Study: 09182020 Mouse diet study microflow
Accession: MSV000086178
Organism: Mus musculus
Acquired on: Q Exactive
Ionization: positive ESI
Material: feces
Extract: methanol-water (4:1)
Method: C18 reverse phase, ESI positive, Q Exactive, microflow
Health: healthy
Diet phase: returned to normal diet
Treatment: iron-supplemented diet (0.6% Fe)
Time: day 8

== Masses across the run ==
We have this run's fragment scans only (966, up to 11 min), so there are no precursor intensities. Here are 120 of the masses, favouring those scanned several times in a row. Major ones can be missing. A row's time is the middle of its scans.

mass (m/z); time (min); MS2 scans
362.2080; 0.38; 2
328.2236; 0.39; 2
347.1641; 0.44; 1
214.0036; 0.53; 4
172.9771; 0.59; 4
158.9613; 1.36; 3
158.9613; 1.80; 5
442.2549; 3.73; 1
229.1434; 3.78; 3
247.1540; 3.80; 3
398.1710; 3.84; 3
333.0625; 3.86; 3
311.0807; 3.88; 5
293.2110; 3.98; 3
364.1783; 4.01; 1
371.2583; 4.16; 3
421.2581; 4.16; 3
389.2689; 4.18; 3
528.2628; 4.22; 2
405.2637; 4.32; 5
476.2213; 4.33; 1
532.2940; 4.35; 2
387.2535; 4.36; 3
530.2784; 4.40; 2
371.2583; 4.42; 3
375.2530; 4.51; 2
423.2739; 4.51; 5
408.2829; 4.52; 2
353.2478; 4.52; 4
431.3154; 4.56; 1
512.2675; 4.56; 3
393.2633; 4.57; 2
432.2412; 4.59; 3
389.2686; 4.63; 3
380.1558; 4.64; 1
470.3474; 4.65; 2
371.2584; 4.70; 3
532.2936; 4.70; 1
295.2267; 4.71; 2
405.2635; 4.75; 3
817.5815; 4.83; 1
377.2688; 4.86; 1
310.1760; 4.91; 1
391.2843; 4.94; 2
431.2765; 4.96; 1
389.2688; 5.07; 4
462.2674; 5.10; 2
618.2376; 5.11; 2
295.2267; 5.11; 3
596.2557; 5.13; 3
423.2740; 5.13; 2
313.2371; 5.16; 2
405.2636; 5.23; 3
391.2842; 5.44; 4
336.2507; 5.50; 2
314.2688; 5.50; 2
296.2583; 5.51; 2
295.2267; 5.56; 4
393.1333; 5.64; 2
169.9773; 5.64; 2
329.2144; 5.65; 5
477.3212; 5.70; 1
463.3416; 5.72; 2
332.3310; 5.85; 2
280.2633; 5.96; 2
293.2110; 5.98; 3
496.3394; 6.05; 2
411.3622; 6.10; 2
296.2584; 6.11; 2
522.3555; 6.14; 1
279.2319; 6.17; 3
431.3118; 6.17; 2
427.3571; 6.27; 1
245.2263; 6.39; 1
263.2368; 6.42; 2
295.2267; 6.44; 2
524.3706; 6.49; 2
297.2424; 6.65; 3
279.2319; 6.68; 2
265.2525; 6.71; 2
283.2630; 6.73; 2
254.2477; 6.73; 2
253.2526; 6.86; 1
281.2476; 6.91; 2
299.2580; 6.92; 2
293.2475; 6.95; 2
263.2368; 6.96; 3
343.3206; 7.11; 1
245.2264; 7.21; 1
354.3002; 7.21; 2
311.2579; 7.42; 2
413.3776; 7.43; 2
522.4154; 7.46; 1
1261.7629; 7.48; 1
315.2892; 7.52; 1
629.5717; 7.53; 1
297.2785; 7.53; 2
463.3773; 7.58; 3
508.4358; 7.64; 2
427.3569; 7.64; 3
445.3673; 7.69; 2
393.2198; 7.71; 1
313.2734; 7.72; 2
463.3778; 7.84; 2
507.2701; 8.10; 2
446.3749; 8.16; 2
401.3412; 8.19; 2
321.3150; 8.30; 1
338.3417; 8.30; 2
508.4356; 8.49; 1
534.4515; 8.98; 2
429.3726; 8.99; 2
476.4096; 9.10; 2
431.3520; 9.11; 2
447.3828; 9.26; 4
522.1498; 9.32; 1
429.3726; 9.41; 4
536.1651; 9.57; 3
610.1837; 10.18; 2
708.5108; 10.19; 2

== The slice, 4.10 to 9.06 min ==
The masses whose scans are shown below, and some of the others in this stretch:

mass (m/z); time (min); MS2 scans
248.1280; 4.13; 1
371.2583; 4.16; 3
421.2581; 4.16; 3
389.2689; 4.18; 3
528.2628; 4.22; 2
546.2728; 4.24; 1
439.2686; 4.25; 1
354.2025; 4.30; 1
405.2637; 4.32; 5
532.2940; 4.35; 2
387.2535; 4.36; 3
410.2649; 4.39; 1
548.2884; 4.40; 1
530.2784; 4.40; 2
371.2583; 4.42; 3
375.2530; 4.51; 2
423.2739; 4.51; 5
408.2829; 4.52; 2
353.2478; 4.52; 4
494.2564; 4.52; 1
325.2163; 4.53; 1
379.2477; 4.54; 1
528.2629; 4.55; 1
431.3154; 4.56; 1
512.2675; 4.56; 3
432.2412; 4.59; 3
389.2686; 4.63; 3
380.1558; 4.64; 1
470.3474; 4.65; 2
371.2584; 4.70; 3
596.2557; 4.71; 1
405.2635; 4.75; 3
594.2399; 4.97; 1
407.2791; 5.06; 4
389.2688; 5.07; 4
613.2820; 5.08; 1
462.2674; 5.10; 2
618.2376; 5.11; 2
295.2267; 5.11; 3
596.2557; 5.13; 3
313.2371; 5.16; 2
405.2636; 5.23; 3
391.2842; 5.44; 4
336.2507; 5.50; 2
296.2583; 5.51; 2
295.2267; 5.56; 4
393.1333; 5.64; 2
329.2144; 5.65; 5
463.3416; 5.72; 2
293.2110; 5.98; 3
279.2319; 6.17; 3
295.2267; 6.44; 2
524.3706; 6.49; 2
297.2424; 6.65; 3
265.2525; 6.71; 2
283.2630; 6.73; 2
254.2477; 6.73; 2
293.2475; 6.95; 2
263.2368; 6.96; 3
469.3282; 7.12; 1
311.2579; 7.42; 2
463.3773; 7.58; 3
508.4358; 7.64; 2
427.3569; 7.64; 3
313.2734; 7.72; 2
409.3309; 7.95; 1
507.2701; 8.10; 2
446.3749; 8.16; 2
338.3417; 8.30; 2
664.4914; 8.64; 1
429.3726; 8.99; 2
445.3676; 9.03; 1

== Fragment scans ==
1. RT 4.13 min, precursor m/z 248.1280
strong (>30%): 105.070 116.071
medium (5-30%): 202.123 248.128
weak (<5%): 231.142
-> [M+H]+ of C14H17NO3; best candidate, uncertain: 1-(3-phenylpropanoyl)pyrrolidine-2-carboxylic acid, O=C(O)C1CCCN1C(=O)CCc1ccccc1. Confidence 0.59. Class: Carboxylic acids and derivatives.
Chance of each structure for C14H17NO3 [M+H]+:
- 1-(3-phenylpropanoyl)pyrrolidine-2-carboxylic acid, O=C(O)C1CCCN1C(=O)CCc1ccccc1 0.59
- none of these 0.41
Peaks:
- 105.070: C8H9+
- 116.071: C5H10NO2+
- 202.123: C13H16NO+
- 248.128: C14H18NO3+ precursor

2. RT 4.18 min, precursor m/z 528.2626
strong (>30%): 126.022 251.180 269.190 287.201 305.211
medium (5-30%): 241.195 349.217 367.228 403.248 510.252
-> Ion formula C26H42NO8S+; adduct and structure open. This ion alone may not settle the call. Confidence 0.94.
Peaks:
- 126.022: C2H8NO3S+
- 241.195: C18H25+
- 251.180: C19H23+
- 269.190: C19H25O+
- 287.201: C19H27O2+
- 305.211: C19H29O3+
- 349.217: C24H29O2+
- 367.228: C24H31O3+
- 403.248: C24H35O5+
- 510.252: C26H40NO7S+

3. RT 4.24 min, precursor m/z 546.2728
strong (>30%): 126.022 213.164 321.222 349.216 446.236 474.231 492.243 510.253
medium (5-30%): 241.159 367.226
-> Likely formula C26H43NO9S ([M+H]+, ion C26H44NO9S+). Confidence 0.92. Class: Steroids and steroid derivatives.
Peaks:
- 126.022: C2H8NO3S+
- 213.164: C16H21+
- 241.159: C17H21O+
- 321.222: C23H29O+
- 349.216: C24H29O2+
- 446.236: C25H36NO4S+
- 474.231: C26H36NO5S+
- 492.243: C26H38NO6S+
- 510.253: C26H40NO7S+

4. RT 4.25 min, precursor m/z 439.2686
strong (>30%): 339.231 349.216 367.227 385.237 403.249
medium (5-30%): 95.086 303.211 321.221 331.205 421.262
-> Likely formula C24H38O7 ([M+H]+, ion C24H39O7+). Confidence 0.96. Class: Steroids and steroid derivatives.
Peaks:
- 95.086: C7H11+
- 303.211: C23H27+
- 321.221: C23H29O+
- 367.227: C24H31O3+
- 385.237: C24H33O4+
- 403.249: C24H35O5+

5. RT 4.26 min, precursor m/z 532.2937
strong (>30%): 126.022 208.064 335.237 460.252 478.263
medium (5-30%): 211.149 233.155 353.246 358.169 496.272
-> Likely formula C26H45NO8S ([M+H]+, ion C26H46NO8S+). Confidence 0.89. Class: Steroids and steroid derivatives.
Chance of each structure for C26H45NO8S [M+H]+:
- CC(CCC(=O)NCCS(=O)(=O)O)C1CCC2(O)C3C(O)CC4CC(O)CC(O)C4(C)C3CCC12C 0.04
- CC(CCC(=O)NCCS(=O)(=O)O)C1CCC2C3C(O)C(O)C4CC(O)CCC4(C)C3CC(O)C12C (in silico) 0.03
- CC(CCC(=O)NCCS(=O)(=O)O)C1C(O)CC2C3C(O)C(O)C4CC(O)CCC4(C)C3CCC21C (in silico) 0.03
- none of these 0.90
Peaks:
- 126.022: C2H8NO3S+
- 208.064: C7H14NO4S+
- 211.149: C16H19+
- 233.155: C15H21O2+
- 335.237: C24H31O+
- 358.169: C17H28NO5S+
- 460.252: C26H38NO4S+
- 478.263: C26H40NO5S+

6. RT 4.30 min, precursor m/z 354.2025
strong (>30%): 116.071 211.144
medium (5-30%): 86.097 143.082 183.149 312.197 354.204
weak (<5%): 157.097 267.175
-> Ranked ion formulas (unconfirmed): C17H28N3O5+, score 0.86. If right, neutral C17H27N3O5, [M+H]+. Under C17H28N3O5+: assigned ions: 211.144 C11H19N2O2+, 183.149 C10H19N2O+, 157.097 C7H13N2O2+, 143.082 C6H11N2O2+, 116.071 C5H10NO2+, 86.097 C5H12N+. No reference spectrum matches.

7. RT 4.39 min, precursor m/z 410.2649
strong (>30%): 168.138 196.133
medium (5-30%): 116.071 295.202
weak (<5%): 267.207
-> Likely formula C21H35N3O5 ([M+H]+, ion C21H36N3O5+). Confidence 0.99. Class: Carboxylic acids and derivatives.
Peaks:
- 116.071: C5H10NO2+
- 168.138: C10H18NO+
- 196.133: C11H18NO2+
- 295.202: C16H27N2O3+

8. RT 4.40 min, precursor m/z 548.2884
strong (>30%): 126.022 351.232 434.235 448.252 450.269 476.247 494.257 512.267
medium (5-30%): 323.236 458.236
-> Likely formula C26H45NO9S ([M+H]+, ion C26H46NO9S+). Confidence 0.85.
Peaks:
- 126.022: C2H8NO3S+
- 351.232: C24H31O2+
- 448.252: C25H38NO4S+
- 450.269: C25H40NO4S+
- 458.236: C26H36NO4S+
- 476.247: C26H38NO5S+

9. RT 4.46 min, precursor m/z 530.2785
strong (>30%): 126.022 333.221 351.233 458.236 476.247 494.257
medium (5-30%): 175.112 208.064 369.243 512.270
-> Comes out with scan 8, and together they fit one molecule, C26H45NO9S, as [M+H]+ there and [M+H-H2O]+ here. The ion is then C26H44NO8S+.
Chance of each structure for C26H43NO8S [M+H]+:
- CC(C=CC(=O)NCCS(=O)(=O)O)C1CCC2C3C(O)C(O)C4CC(O)CCC4(C)C3CC(O)C12C 0.27
- CC(C=CC(=O)NCCS(=O)(=O)O)C1CCC2C3C(O)C(O)C4CC(O)C(O)CC4(C)C3CCC12C (in silico) 0.03
- none of these 0.70
Peaks:
- 126.022: C2H8NO3S+
- 175.112: C12H15O+
- 208.064: C7H14NO4S+
- 333.221: C24H29O+
- 351.233: C24H31O2+
- 369.243: C24H33O3+
- 458.236: C26H36NO4S+
- 476.247: C26H38NO5S+
- 494.257: C26H40NO6S+
- 512.270: C26H42NO7S+

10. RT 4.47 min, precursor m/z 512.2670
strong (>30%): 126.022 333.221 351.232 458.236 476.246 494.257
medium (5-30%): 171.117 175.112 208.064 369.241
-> Ion formula C26H42NO7S+; adduct and structure open. Confidence 0.99. Class: Steroids and steroid derivatives.
Peaks:
- 126.022: C2H8NO3S+
- 171.117: C13H15+
- 175.112: C12H15O+
- 208.064: C7H14NO4S+
- 333.221: C24H29O+
- 351.232: C24H31O2+
- 458.236: C26H36NO4S+

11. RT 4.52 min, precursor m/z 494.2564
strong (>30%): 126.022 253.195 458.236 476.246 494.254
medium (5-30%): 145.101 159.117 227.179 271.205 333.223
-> Ion formula C26H40NO6S+; adduct and structure open. This ion alone may not settle the call. Confidence 0.91.
Peaks:
- 126.022: C2H8NO3S+
- 145.101: C11H13+
- 159.117: C12H15+
- 227.179: C17H23+
- 253.195: C19H25+
- 333.223: C24H29O+
- 458.236: C26H36NO4S+
- 494.254: C26H40NO6S+ precursor

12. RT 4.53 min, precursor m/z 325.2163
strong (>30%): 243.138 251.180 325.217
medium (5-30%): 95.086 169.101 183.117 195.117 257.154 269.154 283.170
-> Ion formula C22H29O2+; adduct and structure open. Confidence 0.97.
Peaks:
- 95.086: C7H11+
- 169.101: C13H13+
- 183.117: C14H15+
- 195.117: C15H15+
- 243.138: C16H19O2+
- 251.180: C19H23+
- 257.154: C17H21O2+
- 269.154: C18H21O2+
- 283.170: C19H23O2+
- 325.217: C22H29O2+ precursor

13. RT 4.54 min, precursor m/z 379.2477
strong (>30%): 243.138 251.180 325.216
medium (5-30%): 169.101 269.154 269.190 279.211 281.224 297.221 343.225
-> Likely formula C22H34O5 ([M+H]+, ion C22H35O5+). Confidence 0.70. Class: Steroids and steroid derivatives.
Peaks:
- 169.101: C13H13+
- 251.180: C19H23+
- 279.211: C21H27+
- 325.216: C22H29O2+

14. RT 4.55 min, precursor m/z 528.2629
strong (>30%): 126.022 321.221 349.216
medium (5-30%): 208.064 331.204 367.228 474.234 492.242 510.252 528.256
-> Likely formula C26H41NO8S ([M+H]+, ion C26H42NO8S+). Confidence 0.75. Class: Steroids and steroid derivatives.
Peaks:
- 126.022: C2H8NO3S+
- 208.064: C7H14NO4S+
- 321.221: C23H29O+
- 349.216: C24H29O2+
- 367.228: C24H31O3+
- 492.242: C26H38NO6S+
- 510.252: C26H40NO7S+

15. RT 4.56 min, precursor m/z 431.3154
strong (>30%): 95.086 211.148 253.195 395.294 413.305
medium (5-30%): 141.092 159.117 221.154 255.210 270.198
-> Ion formula C27H43O4+; adduct and structure open. Confidence 0.99. Class: Steroids and steroid derivatives.
Peaks:
- 95.086: C7H11+
- 141.092: C8H13O2+
- 159.117: C12H15+
- 211.148: C16H19+
- 221.154: C14H21O2+
- 253.195: C19H25+
- 270.198: C19H26O+•
- 413.305: C27H41O3+

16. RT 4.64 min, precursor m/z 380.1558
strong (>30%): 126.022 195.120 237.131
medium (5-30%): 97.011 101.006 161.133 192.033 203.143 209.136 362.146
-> Mass differences fit H2O to 362.146. Small ions: 161.133 C12H17+. No confident formula. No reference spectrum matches.

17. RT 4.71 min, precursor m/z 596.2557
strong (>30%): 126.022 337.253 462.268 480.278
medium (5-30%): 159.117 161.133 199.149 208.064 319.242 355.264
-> [M+H]+ of C26H45NO10S2; a weak lead is 3-Sulfocholyltaurine, CC(CCC(=O)NCCS(=O)(=O)O)C1CCC2C3C(O)CC4CC(OS(=O)(=O)O)CCC4(C)C3CC(O)C12C or something close to it. Confidence 0.52. Class: Steroids and steroid derivatives.
Chance of each structure for C26H45NO10S2 [M+H]+:
- 3-Sulfocholyltaurine, CC(CCC(=O)NCCS(=O)(=O)O)C1CCC2C3C(O)CC4CC(OS(=O)(=O)O)CCC4(C)C3CC(O)C12C 0.31
- CC(CCC(=O)NCCS(=O)(=O)O)C1CCC2C3C(OS(=O)(=O)O)CC4CC(O)CCC4(C)C3CC(O)C12C 0.12
- CC(CCC(=O)NCCS(=O)(=O)O)C1CCC2C3C(OS(=O)(=O)O)C(O)C4CC(O)CCC4(C)C3CCC12C 0.04
- none of these 0.53
Peaks:
- 126.022: C2H8NO3S+
- 159.117: C12H15+
- 161.133: C12H17+
- 199.149: C15H19+
- 208.064: C7H14NO4S+
- 319.242: C24H31+
- 337.253: C24H33O+
- 355.264: C24H35O2+

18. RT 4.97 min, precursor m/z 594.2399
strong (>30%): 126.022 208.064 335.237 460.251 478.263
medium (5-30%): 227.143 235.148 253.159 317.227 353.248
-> Likely formula C26H43NO10S2 ([M+H]+, ion C26H44NO10S2+). Confidence 0.82. Class: Steroids and steroid derivatives.
Chance of each structure for C26H43NO10S2 [M+H]+:
- CC(CCC(=O)NCCS(=O)(=O)O)C1CCC2C3C(OS(=O)(=O)O)CC4CC(=O)CCC4(C)C3CC(O)C12C (in silico) 0.10
- CC(CCC(=O)NCCS(=O)(=O)O)C1CCC2C3C(=O)CC4CC(OS(=O)(=O)O)CCC4(C)C3CC(O)C12C (in silico) 0.04
- CC(CCC(=O)NCCS(=O)(=O)O)C1CCC2C3C(O)CC4CC(=O)CCC4(C)C3CC(OS(=O)(=O)O)C12C (in silico) 0.03
- none of these 0.83
Peaks:
- 126.022: C2H8NO3S+
- 208.064: C7H14NO4S+
- 227.143: C16H19O+
- 235.148: C18H19+
- 253.159: C18H21O+
- 317.227: C24H29+
- 335.237: C24H31O+
- 353.248: C24H33O2+
- 460.251: C23H40O7S+•

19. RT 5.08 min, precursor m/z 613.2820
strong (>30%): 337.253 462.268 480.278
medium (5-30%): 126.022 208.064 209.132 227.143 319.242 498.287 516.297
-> Ion formula C26H49N2O10S2+; adduct and structure open. Confidence 0.97. Class: Steroids and steroid derivatives.
Peaks:
- 126.022: C2H8NO3S+
- 227.143: C16H19O+
- 319.242: C16H35N2O2S+

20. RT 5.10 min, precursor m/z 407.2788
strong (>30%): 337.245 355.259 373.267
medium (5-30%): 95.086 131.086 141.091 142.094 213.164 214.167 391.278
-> Ion formula C24H39O5+; adduct and structure open. This ion alone may not settle the call. Much of the strong signal is not assigned to this ion.

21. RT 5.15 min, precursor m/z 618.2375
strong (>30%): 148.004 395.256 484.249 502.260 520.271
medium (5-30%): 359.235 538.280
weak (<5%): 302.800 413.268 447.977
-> [M+Na]+ of C26H45NO10S2; a weak lead is 3-Sulfocholyltaurine, CC(CCC(=O)NCCS(=O)(=O)O)C1CCC2C3C(O)CC4CC(OS(=O)(=O)O)CCC4(C)C3CC(O)C12C or something close to it. Confidence 0.52. Class: Steroids and steroid derivatives.
Chance of each structure for C26H45NO10S2 [M+Na]+:
- 3-Sulfocholyltaurine, CC(CCC(=O)NCCS(=O)(=O)O)C1CCC2C3C(O)CC4CC(OS(=O)(=O)O)CCC4(C)C3CC(O)C12C 0.14
- CC(CCC(=O)NCCS(=O)(=O)O)C1CCC2C3C(OS(=O)(=O)O)CC4CC(O)CCC4(C)C3CC(O)C12C 0.09
- CC(CCC(=O)NCCS(=O)(=O)O)C1CCC2C3C(OS(=O)(=O)O)C(O)C4CC(O)CCC4(C)C3CCC12C 0.07
- none of these 0.70
Peaks:
- 413.268: C24H38NaO4+
- 520.271: C26H43NNaO6S+

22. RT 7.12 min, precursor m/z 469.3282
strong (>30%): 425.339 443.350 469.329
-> Ion formula probably C28H46NaO4+. Confidence 0.50.
Peaks:
- 425.339: C27H46NaO2+
- 469.329: C28H46NaO4+ precursor

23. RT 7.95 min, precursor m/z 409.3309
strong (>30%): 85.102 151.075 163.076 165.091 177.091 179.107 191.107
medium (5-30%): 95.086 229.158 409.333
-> Ion formula probably C25H45O4+. This spectrum alone may not be enough to confirm it. Confidence 0.67.
Peaks:
- 85.102: C6H13+
- 95.086: C7H11+
- 151.075: C9H11O2+
- 163.076: C10H11O2+
- 165.091: C10H13O2+
- 177.091: C11H13O2+
- 179.107: C11H15O2+
- 191.107: C12H15O2+
- 409.333: C25H45O4+ precursor

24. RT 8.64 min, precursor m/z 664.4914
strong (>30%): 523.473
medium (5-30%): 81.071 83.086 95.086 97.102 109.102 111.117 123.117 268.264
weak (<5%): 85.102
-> PE 30:0, C35H70NO8P, [M+H]+; phosphatidylethanolamine by its class-specific fragments.
Peaks:
- 81.071: C6H9+
- 83.086: C6H11+
- 95.086: C7H11+
- 97.102: C7H13+
- 109.102: C8H13+
- 111.117: C8H15+
- 123.117: C9H15+
- 268.264: C17H34NO+
- 523.473: C33H63O4+

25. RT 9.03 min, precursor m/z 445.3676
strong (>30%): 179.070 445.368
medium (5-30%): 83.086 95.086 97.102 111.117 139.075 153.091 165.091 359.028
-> Likely formula C29H48O3 ([M+H]+, ion C29H49O3+). Confidence 0.82.
Chance of each structure for C29H48O3 [M+H]+:
- Cc1c(C)c2c(c(C)c1O)C(=O)CC(C)(CCCC(C)CCCC(C)CCCC(C)C)O2 0.27
- CC(=CC(=O)c1c(C)c(O)c(C)c(C)c1O)CCCC(C)CCCC(C)CCCC(C)C 0.11
- Cc1c(C)c2c(c(C)c1O)CC(=O)C(C)(CCCC(C)CCCC(C)CCCC(C)C)O2 0.06
- Cc1c(C)c2c(c(C=O)c1O)CCC(C)(CCCC(C)CCCC(C)CCCC(C)C)O2 0.04
- Cc1c(O)c(C=O)c(C)c2c1CCC(C)(CCCC(C)CCCC(C)CCCC(C)C)O2 0.04
- none of these 0.48
Peaks:
- 83.086: C6H11+
- 95.086: C7H11+
- 97.102: C7H13+
- 111.117: C8H15+
- 139.075: C8H11O2+
- 153.091: C9H13O2+
- 165.091: C10H13O2+
- 179.070: C10H11O3+
- 445.368: C29H49O3+ precursor

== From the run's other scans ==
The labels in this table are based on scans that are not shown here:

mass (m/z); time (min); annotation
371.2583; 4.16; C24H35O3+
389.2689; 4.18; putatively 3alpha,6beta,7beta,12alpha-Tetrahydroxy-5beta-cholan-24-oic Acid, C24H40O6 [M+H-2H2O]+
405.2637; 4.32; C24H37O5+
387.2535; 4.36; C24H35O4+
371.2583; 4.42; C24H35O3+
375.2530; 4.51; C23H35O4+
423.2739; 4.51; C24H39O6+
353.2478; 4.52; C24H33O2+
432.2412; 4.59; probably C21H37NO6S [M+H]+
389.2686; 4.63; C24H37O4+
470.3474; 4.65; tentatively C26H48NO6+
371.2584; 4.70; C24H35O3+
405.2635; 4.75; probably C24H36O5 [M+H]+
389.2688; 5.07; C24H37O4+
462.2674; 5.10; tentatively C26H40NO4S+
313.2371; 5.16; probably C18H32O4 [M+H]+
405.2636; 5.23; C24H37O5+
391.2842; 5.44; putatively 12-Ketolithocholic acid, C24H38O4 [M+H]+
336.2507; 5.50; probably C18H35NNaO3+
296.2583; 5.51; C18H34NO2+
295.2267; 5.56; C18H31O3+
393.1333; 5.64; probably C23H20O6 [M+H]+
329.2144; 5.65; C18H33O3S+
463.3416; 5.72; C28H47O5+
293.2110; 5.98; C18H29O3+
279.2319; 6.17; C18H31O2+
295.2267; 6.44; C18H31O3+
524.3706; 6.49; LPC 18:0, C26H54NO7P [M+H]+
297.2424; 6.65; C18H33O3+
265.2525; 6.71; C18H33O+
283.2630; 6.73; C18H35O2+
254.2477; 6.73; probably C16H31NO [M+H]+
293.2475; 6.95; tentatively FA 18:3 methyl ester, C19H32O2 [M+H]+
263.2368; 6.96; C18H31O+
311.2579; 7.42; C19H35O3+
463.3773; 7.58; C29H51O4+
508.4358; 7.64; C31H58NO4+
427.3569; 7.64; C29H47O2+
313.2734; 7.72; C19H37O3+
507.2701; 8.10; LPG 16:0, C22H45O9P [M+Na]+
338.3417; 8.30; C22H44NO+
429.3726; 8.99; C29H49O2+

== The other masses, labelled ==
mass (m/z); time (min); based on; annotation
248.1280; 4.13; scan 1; tentatively 1-(3-phenylpropanoyl)pyrrolidine-2-carboxylic acid, C14H17NO3 [M+H]+
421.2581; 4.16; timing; probably [M+H-H2O]+ of the molecule that gives 439.2686 (C24H38O7)
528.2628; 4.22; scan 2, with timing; probably [M+H-H2O]+ of the molecule that gives 546.2728 (C26H43NO9S)
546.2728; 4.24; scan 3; probably C26H43NO9S [M+H]+
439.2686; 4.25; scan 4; probably C24H38O7 [M+H]+
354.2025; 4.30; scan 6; unassigned
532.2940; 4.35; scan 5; probably C26H45NO8S [M+H]+
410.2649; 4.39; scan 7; probably C21H35N3O5 [M+H]+
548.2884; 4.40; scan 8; probably C26H45NO9S [M+H]+
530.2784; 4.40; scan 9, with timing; probably [M+H-H2O]+ of the molecule that gives 548.2884 (C26H45NO9S)
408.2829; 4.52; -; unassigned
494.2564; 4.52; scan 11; probably C26H40NO6S+
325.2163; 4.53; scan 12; C22H29O2+
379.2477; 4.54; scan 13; probably C22H34O5 [M+H]+
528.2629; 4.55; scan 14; probably C26H41NO8S [M+H]+
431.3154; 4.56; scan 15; C27H43O4+
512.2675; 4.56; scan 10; C26H42NO7S+
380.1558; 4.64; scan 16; unassigned
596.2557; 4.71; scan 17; tentatively 3-Sulfocholyltaurine or an isomer, C26H45NO10S2 [M+H]+
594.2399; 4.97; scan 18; probably C26H43NO10S2 [M+H]+
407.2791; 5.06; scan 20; probably C24H39O5+ (the spectrum may be mixed)
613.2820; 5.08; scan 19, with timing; probably [M+NH4]+ of the molecule that gives 618.2376 (tentatively 3-Sulfocholyltaurine or an isomer)
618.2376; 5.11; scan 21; tentatively 3-Sulfocholyltaurine or an isomer, C26H45NO10S2 [M+Na]+
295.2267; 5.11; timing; probably [M+H-H2O]+ of the molecule that gives 313.2371 (C18H32O4)
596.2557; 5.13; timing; probably [M+H]+ of the molecule that gives 618.2376 (tentatively 3-Sulfocholyltaurine or an isomer)
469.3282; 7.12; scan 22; tentatively C28H46NaO4+
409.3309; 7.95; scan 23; tentatively C25H45O4+
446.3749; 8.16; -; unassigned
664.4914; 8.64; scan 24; PE 30:0, C35H70NO8P [M+H]+
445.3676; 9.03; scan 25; probably C29H48O3 [M+H]+

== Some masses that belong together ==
- At 4.24 min, 2 masses probably come from one molecule, C26H43NO9S: 546.2728 [M+H]+ and 528.2628 [M+H-H2O]+.
- At 4.25 min, 2 masses probably come from one molecule, C24H38O7: 439.2686 [M+H]+ and 421.2581 [M+H-H2O]+.
- At 4.40 min, 2 masses probably come from one molecule, C26H45NO9S: 548.2884 [M+H]+ and 530.2784 [M+H-H2O]+.
- At 5.11 min, 3 masses probably come from one molecule, tentatively 3-Sulfocholyltaurine or an isomer (C26H45NO10S2): 618.2376 [M+Na]+, 596.2557 [M+H]+ and 613.2820 [M+NH4]+.
- At 5.16 min, 2 masses probably come from one molecule, C18H32O4: 313.2371 [M+H]+ and 295.2267 [M+H-H2O]+.